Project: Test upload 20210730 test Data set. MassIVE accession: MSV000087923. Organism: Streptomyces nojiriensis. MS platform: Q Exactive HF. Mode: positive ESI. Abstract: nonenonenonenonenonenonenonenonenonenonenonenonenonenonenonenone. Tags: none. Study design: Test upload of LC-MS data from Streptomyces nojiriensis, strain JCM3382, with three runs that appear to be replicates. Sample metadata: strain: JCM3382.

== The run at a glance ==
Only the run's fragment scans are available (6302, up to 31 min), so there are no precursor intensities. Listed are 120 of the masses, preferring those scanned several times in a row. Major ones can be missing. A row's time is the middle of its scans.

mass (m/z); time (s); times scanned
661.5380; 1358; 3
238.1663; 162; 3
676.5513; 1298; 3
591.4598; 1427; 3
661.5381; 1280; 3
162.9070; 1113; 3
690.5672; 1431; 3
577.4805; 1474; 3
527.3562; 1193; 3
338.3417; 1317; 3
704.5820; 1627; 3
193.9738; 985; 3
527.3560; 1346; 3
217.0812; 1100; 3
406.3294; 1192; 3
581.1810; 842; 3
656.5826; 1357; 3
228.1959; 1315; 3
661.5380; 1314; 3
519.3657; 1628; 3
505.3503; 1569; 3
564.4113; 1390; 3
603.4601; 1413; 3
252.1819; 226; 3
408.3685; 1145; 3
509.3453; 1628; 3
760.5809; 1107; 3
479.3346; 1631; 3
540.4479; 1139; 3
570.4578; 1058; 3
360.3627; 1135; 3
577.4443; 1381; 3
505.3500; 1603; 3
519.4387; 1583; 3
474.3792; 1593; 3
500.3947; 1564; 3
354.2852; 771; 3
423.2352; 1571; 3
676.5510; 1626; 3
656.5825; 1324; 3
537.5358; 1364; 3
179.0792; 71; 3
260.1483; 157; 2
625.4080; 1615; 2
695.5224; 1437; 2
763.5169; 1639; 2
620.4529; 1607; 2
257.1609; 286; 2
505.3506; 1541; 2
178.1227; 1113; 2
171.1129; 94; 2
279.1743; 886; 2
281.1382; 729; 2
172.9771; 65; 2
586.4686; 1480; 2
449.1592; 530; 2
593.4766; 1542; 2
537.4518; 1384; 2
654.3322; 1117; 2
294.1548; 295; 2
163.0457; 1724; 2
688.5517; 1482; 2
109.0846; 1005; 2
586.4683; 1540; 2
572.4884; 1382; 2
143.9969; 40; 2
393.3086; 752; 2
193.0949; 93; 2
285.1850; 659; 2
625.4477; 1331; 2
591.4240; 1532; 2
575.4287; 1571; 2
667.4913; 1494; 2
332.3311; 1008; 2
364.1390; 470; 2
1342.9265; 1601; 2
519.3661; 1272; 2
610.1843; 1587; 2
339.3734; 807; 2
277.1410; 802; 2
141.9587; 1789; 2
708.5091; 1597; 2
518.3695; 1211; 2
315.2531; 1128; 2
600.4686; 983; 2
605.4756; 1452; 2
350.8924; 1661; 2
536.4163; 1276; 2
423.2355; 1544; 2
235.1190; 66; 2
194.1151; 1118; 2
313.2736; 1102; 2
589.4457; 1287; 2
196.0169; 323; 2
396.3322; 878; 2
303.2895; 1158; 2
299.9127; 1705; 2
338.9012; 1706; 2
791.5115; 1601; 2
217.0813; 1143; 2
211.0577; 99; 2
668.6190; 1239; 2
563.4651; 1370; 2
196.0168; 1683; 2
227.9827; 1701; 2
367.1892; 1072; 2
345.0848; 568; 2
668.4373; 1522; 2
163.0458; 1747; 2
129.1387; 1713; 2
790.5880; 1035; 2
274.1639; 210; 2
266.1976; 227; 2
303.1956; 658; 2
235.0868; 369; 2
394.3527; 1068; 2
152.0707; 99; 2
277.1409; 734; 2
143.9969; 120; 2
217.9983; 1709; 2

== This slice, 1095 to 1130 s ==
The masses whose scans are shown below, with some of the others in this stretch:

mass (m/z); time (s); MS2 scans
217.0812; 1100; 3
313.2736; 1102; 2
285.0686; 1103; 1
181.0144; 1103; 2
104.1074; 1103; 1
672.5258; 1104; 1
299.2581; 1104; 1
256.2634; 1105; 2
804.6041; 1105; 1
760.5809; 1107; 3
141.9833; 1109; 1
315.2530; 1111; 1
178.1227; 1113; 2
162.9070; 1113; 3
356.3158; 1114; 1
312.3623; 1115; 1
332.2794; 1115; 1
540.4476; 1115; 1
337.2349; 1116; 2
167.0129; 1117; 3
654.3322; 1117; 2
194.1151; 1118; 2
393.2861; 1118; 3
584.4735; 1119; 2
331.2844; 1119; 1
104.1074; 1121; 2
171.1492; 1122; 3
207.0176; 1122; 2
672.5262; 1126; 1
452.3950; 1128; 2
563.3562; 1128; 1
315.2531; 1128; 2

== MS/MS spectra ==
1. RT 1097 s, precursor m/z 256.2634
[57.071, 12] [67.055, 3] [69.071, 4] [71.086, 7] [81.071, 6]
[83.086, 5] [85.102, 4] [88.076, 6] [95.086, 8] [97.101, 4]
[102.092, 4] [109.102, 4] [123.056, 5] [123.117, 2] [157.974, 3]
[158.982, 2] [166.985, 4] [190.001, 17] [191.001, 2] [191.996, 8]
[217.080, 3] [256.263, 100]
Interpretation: Composition C16H34NO+; not identified further.
Peak assignments: m/z 57.071 C4H9+; m/z 67.055 C5H7+; m/z 69.071 C5H9+; m/z 71.086 C5H11+; m/z 81.071 C6H9+; m/z 83.086 C6H11+; m/z 85.102 C6H13+; m/z 88.076 C4H10NO+; m/z 95.086 C7H11+; m/z 97.101 C7H13+; m/z 102.092 C5H12NO+; m/z 109.102 C8H13+; m/z 123.117 C9H15+; m/z 256.263 C16H34NO+ precursor

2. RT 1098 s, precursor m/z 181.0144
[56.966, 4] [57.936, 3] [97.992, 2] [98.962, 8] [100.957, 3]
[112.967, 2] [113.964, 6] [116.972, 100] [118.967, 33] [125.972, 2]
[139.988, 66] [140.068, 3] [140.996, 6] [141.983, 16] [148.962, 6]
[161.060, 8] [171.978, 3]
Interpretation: Likely inorganic or metal-containing ion.

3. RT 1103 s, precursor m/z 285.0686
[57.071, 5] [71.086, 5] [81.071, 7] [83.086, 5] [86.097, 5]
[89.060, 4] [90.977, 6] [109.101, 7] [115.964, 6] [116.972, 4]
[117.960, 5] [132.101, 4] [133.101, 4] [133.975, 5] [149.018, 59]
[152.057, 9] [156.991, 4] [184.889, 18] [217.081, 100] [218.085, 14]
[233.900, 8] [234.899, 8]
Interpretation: By mass alone: 71.086 C5H11+.

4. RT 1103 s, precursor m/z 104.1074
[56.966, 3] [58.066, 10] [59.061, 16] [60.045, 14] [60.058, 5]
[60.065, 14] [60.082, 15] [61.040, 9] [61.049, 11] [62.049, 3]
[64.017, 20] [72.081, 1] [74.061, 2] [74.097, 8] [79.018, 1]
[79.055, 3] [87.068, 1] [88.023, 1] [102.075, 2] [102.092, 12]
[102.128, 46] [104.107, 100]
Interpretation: Best ion formula, uncertain: C5H14NO+. The call may need more than this one scan.

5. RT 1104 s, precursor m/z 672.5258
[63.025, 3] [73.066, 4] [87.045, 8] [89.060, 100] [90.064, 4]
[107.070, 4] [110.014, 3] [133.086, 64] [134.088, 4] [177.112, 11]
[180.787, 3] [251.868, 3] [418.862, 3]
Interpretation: Likely formula C34H70O11 ([M+NH4]+, ion C34H74NO11+). Class: Organooxygen compounds.
Peak assignments: m/z 87.045 C4H7O2+; m/z 89.060 C4H9O2+; m/z 133.086 C6H13O3+; m/z 177.112 C8H17O4+
Possible structures for C34H70O11 [M+NH4]+ (probability): CCCCCCCCCCCCCCOCCOCCOCCOCCOCCOCCOCCOCCOCCOCCO, p=28%; CCCCCCCCCCCCC(C)OCCOCCOCCOCCOCCOCCOCCOCCOCCOCCO (in silico), p=5%; not listed, p=67%

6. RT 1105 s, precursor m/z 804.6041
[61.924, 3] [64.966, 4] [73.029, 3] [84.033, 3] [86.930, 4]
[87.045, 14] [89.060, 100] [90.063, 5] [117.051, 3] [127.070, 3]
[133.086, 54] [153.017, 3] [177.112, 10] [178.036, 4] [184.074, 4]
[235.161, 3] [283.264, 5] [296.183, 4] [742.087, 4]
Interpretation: By mass alone: 133.086 C6H13O3+, 89.060 C4H9O2+, 87.045 C4H7O2+. Often a marker: 133.086 (polyethylene glycol unit), 89.060 (polyethylene glycol unit); isomers are possible.

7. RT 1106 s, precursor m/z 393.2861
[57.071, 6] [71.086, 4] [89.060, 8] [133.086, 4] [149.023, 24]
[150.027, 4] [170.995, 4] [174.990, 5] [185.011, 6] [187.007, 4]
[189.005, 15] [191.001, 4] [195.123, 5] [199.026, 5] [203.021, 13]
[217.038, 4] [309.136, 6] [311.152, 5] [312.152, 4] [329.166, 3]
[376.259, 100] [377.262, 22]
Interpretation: Best ion formula, uncertain: C21H37N4O3+.

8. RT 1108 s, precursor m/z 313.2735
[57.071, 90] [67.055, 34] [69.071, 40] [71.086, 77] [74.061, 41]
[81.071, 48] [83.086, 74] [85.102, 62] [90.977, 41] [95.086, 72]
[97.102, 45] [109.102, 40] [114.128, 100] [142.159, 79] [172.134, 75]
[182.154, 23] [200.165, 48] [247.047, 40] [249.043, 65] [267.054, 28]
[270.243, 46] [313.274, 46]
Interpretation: Best ion formula, uncertain: C19H37O3+.

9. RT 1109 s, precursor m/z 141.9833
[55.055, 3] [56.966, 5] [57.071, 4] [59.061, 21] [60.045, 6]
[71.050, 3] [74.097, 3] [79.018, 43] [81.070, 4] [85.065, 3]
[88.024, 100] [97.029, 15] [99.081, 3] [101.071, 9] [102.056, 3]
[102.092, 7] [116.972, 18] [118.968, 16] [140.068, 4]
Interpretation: By mass alone: 79.018 C5H3O+.

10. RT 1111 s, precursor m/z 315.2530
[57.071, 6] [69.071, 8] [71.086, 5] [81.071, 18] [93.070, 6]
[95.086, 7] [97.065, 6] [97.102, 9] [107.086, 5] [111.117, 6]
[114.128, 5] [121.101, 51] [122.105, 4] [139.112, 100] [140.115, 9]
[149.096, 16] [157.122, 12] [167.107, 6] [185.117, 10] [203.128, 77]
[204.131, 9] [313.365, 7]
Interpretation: Neutral formula C18H34O4 ([M+H]+); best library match Dibutyl sebacate, SMILES CCCCOC(=O)CCCCCCCCC(=O)OCCCC. (Fatty Acyls).
Peak assignments: m/z 57.071 C4H9+ from *CCCC; m/z 69.071 C5H9+; m/z 81.071 C6H9+; m/z 93.070 C7H9+; m/z 95.086 C7H11+; m/z 97.065 C6H9O+; m/z 97.102 C7H13+; m/z 107.086 C8H11+; m/z 111.117 C8H15+; m/z 121.101 C9H13+; m/z 139.112 C9H15O+; m/z 149.096 C10H13O+; m/z 157.122 C9H17O2+ from *CCCCC(=O)OCCCC; m/z 167.107 C10H15O2+; m/z 185.117 C10H17O3+; m/z 203.128 C10H19O4+

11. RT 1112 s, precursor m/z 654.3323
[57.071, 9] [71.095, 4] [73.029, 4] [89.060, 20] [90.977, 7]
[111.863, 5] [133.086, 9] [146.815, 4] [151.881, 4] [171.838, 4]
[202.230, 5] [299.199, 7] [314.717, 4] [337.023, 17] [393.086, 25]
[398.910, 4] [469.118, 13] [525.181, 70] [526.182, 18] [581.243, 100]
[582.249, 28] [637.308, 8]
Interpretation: Likely formula C33H50O8P2 ([M+NH4]+, ion C33H54NO8P2+).
Peak assignments: m/z 57.071 C4H9+; m/z 299.199 C13H32O5P+; m/z 337.023 C11H15O8P2+; m/z 393.086 C15H23O8P2+; m/z 469.118 C21H27O8P2+; m/z 525.181 C25H35O8P2+; m/z 581.243 C29H43O8P2+ (loss of C4H11N); m/z 637.308 C33H51O8P2+ (loss of NH3)
Possible structures for C33H50O8P2 [M+NH4]+ (probability): CC(C)(C)c1ccc(OP2(=O)OCC3(CO2)COP(=O)(Oc2ccc(C(C)(C)C)cc2C(C)(C)C)OC3)c(C(C)(C)C)c1, p=46%; not listed, p=54%

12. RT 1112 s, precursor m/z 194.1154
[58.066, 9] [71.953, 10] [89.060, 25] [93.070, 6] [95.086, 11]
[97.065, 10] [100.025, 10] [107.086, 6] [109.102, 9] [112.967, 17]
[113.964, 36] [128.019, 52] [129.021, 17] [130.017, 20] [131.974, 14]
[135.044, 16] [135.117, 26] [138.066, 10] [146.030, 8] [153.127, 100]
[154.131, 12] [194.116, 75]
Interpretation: By mass alone: 138.066 C6H8N3O+, 109.102 C8H13+, 97.065 C6H9O+, 95.086 C7H11+, 89.060 C4H9O2+. Often a marker: 89.060 (polyethylene glycol unit); isomers are possible.

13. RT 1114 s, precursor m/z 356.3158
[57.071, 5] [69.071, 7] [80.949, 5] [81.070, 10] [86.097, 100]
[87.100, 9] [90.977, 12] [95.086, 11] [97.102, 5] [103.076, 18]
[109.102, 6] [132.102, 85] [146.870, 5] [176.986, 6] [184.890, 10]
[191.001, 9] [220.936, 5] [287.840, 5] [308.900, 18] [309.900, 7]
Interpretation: Likely formula C21H41NO3 ([M+H]+, ion C21H42NO3+). Class: Carboxylic acids and derivatives.
Peak assignments: m/z 57.071 C4H9+; m/z 69.071 C5H9+; m/z 81.070 C6H9+; m/z 86.097 C5H12N+; m/z 95.086 C7H11+; m/z 97.102 C7H13+; m/z 103.076 C5H11O2+; m/z 109.102 C8H13+; m/z 132.102 C6H14NO2+

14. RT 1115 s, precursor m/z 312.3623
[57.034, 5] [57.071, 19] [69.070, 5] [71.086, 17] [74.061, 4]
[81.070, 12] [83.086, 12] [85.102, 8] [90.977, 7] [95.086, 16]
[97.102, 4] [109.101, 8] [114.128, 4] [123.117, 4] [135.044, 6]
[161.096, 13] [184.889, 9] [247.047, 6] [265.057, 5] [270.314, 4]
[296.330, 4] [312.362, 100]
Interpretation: Best ion formula, uncertain: C21H46N+. The call may need more than this one scan.

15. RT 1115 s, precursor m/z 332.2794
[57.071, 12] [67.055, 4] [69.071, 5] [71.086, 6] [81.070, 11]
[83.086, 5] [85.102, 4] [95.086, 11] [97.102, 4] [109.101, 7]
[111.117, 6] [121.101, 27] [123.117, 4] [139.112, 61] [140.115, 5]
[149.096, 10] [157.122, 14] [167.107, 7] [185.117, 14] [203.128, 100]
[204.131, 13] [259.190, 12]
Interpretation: Elutes with scan 10, and the two masses fit one molecule, C18H34O4, as [M+H]+ there and [M+NH4]+ here. [M+NH4]+ of C18H34O4, probably Dibutyl sebacate, CCCCOC(=O)CCCCCCCCC(=O)OCCCC. Class: Fatty Acyls.
Peak assignments: m/z 57.071 C4H9+ from *CCCC; m/z 69.071 C5H9+; m/z 71.086 C5H11+; m/z 81.070 C6H9+; m/z 83.086 C6H11+; m/z 95.086 C7H11+; m/z 109.101 C8H13+; m/z 111.117 C8H15+; m/z 121.101 C9H13+; m/z 123.117 C9H15+; m/z 139.112 C9H15O+; m/z 149.096 C10H13O+; m/z 157.122 C9H17O2+ from *CCCCC(=O)OCCCC; m/z 167.107 C10H15O2+; m/z 203.128 C10H19O4+; m/z 259.190 C14H27O4+ from *OC(=O)CCCCCCCCC(=O)OCCCC
Possible structures for C18H34O4 [M+NH4]+ (probability): Dibutyl sebacate, CCCCOC(=O)CCCCCCCCC(=O)OCCCC, p=74%; 1-O-butyl 10-O-(2-methylpropyl) decanedioate, CCCCOC(=O)CCCCCCCCC(=O)OCC(C)C, p=3%; not listed, p=23%

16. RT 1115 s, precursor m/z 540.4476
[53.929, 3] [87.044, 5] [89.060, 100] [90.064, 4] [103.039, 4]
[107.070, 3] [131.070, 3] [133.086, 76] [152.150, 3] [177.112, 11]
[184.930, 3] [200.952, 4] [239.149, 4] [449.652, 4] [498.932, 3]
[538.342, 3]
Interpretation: [M+NH4]+ of C28H58O8; a weak lead is CCCCCCCCCCCCCCOCCOCCOCCOCCOCCOCCOCCO or something close to it. Class: Organooxygen compounds.
Peak assignments: m/z 87.044 C4H7O2+; m/z 103.039 C4H7O3+

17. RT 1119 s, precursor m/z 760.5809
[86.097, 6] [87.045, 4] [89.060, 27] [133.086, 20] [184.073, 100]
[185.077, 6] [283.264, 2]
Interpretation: By mass alone: 133.086 C6H13O3+, 89.060 C4H9O2+, 86.097 C5H12N+. Often a marker: 133.086 (polyethylene glycol unit), 89.060 (polyethylene glycol unit); isomers are possible.

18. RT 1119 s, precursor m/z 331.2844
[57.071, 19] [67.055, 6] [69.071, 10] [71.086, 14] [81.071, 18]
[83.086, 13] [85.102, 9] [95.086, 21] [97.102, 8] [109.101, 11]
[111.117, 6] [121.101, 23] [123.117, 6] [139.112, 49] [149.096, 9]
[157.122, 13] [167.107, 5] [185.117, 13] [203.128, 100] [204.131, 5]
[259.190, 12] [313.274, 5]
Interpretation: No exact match. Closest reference: Dibutyl sebacate, CCCCOC(=O)CCCCCCCCC(=O)OCCCC ([M+H]+ 315.2530), shifted by +16.0313 (+CH4). That gives C19H38O4 ([M+H]+). The scaffold is a hypothesis.
Peak assignments: m/z 57.071 C4H9+; m/z 67.055 C5H7+; m/z 69.071 C5H9+; m/z 71.086 C5H11+; m/z 81.071 C6H9+; m/z 83.086 C6H11+; m/z 85.102 C6H13+; m/z 95.086 C7H11+; m/z 97.102 C7H13+; m/z 109.101 C8H13+; m/z 111.117 C8H15+; m/z 121.101 C9H13+; m/z 123.117 C9H15+; m/z 139.112 C9H15O+; m/z 149.096 C10H13O+; m/z 157.122 C9H17O2+; m/z 167.107 C10H15O2+; m/z 203.128 C10H19O4+; m/z 259.190 C14H27O4+ (loss of C5H12)

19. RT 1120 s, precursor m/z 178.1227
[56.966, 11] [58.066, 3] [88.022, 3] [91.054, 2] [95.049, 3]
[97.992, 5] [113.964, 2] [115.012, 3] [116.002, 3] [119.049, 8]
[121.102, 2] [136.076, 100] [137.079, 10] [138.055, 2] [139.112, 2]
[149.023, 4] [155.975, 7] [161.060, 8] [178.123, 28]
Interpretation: Composition C11H16NO+; not identified further.
Peak assignments: m/z 119.049 C8H7O+ (loss of C3H9N); m/z 136.076 C8H10NO+ (loss of C3H6); m/z 178.123 C11H16NO+ precursor

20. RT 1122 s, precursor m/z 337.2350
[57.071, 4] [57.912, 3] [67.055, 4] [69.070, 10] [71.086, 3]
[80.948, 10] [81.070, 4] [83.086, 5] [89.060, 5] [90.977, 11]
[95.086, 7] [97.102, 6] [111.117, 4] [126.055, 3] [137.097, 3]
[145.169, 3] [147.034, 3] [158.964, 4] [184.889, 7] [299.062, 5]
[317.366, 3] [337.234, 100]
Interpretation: Composition C18H34NaO4+; not identified further. Another ion of the same compound would help confirm this.

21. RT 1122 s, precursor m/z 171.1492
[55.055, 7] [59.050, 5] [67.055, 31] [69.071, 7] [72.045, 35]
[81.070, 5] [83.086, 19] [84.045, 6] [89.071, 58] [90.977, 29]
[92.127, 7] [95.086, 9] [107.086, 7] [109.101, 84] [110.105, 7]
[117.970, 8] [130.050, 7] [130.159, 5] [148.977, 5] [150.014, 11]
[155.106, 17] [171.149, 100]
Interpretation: Likely formula C9H18N2O ([M+H]+, ion C9H19N2O+).
Peak assignments: m/z 55.055 C4H7+; m/z 59.050 C3H7O+; m/z 67.055 C5H7+; m/z 69.071 C5H9+; m/z 72.045 C3H6NO+ (loss of C6H13N); m/z 81.070 C6H9+ (loss of C3H10N2O); m/z 83.086 C6H11+ (loss of C3H8N2O); m/z 84.045 C4H6NO+ (loss of C5H13N); m/z 89.071 C3H9N2O+ (loss of C6H10); m/z 95.086 C7H11+ (loss of C2H8N2O); m/z 107.086 C8H11+; m/z 109.101 C8H13+ (loss of CH6N2O); m/z 171.149 C9H19N2O+ precursor

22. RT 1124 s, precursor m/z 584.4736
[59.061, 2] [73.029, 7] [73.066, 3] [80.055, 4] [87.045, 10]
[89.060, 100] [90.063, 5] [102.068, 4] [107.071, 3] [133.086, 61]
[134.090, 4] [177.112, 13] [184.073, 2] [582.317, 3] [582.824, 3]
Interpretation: [M+NH4]+ of C30H62O9; a weak lead is CCCCCCCCCCCCCCOCCOCCOCCOCCOCCOCCOCCOCCO or something close to it. Class: Organooxygen compounds.
Peak assignments: m/z 73.029 C3H5O2+; m/z 87.045 C4H7O2+; m/z 89.060 C4H9O2+; m/z 133.086 C6H13O3+; m/z 177.112 C8H17O4+

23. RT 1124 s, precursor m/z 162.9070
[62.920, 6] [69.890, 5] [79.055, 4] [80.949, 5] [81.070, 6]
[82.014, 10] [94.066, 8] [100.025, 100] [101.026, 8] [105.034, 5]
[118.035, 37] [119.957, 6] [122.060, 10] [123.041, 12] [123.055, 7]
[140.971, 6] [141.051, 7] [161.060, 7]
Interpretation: Unknown.

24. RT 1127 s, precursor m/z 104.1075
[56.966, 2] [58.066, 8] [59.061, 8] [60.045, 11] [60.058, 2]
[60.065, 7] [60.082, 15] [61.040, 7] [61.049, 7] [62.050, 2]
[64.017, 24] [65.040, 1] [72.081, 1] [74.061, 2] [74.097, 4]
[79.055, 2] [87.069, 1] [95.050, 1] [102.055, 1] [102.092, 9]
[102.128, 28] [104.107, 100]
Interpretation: Best ion formula, uncertain: C5H14NO+. The call may need more than this one scan.

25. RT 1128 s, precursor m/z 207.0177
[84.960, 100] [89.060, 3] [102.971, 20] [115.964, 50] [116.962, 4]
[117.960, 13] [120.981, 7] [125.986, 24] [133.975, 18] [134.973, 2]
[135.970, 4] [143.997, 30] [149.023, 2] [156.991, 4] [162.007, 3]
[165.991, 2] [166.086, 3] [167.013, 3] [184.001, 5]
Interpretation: Likely inorganic or metal-containing ion.

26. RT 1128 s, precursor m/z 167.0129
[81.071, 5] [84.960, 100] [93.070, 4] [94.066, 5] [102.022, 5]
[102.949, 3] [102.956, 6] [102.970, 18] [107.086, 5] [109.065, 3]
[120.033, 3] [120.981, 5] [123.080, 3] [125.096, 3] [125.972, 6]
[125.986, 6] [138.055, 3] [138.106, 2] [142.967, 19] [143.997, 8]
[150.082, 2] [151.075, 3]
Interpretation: Likely inorganic or metal-containing ion.

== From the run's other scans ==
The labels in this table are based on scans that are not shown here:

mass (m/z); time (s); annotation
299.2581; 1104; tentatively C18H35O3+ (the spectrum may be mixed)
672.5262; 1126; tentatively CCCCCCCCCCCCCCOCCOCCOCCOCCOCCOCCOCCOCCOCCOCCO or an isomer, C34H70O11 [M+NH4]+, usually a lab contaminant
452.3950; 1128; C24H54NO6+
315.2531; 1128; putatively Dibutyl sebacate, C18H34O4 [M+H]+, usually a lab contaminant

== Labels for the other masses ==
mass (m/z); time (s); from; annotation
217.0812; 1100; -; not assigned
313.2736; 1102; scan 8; tentatively C19H37O3+
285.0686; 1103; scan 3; not assigned
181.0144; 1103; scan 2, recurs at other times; probably an inorganic or metal-containing ion (perhaps background, or a peak's tail)
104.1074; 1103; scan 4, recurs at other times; tentatively C5H14NO+ (perhaps background, or a peak's tail)
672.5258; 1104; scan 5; probably C34H70O11 [M+NH4]+
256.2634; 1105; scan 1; C16H34NO+
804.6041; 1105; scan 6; not assigned
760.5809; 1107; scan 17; not assigned
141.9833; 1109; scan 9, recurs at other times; not assigned (perhaps background, or a peak's tail)
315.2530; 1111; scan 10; putatively Dibutyl sebacate, C18H34O4 [M+H]+, usually a lab contaminant
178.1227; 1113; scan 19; C11H16NO+
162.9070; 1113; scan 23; not assigned
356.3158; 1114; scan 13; probably C21H41NO3 [M+H]+
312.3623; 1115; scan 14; tentatively C21H46N+
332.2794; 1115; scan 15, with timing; probably [M+NH4]+ of the molecule that gives 315.2530 (putatively Dibutyl sebacate), usually a lab contaminant
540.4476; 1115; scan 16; tentatively CCCCCCCCCCCCCCOCCOCCOCCOCCOCCOCCOCCO or an isomer, C28H58O8 [M+NH4]+, usually a lab contaminant
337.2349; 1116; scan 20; probably C18H34NaO4+
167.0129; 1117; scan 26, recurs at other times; probably an inorganic or metal-containing ion (perhaps background, or a peak's tail)
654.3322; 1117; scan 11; probably C33H50O8P2 [M+NH4]+
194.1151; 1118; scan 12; not assigned
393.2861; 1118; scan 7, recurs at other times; tentatively C21H37N4O3+ (perhaps background, or a peak's tail)
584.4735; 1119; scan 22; tentatively CCCCCCCCCCCCCCOCCOCCOCCOCCOCCOCCOCCOCCO or an isomer, C30H62O9 [M+NH4]+, usually a lab contaminant
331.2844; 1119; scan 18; probably C19H38O4 [M+H]+
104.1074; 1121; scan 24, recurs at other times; tentatively C5H14NO+ (perhaps background, or a peak's tail)
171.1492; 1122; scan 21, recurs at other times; probably C9H18N2O [M+H]+ (perhaps background, or a peak's tail)
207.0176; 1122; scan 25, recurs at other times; probably an inorganic or metal-containing ion (perhaps background, or a peak's tail)
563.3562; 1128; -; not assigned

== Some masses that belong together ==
- At 1111 s, 2 masses probably come from one molecule, putatively Dibutyl sebacate (C18H34O4), usually a lab contaminant: 315.2530 [M+H]+ and 332.2794 [M+NH4]+.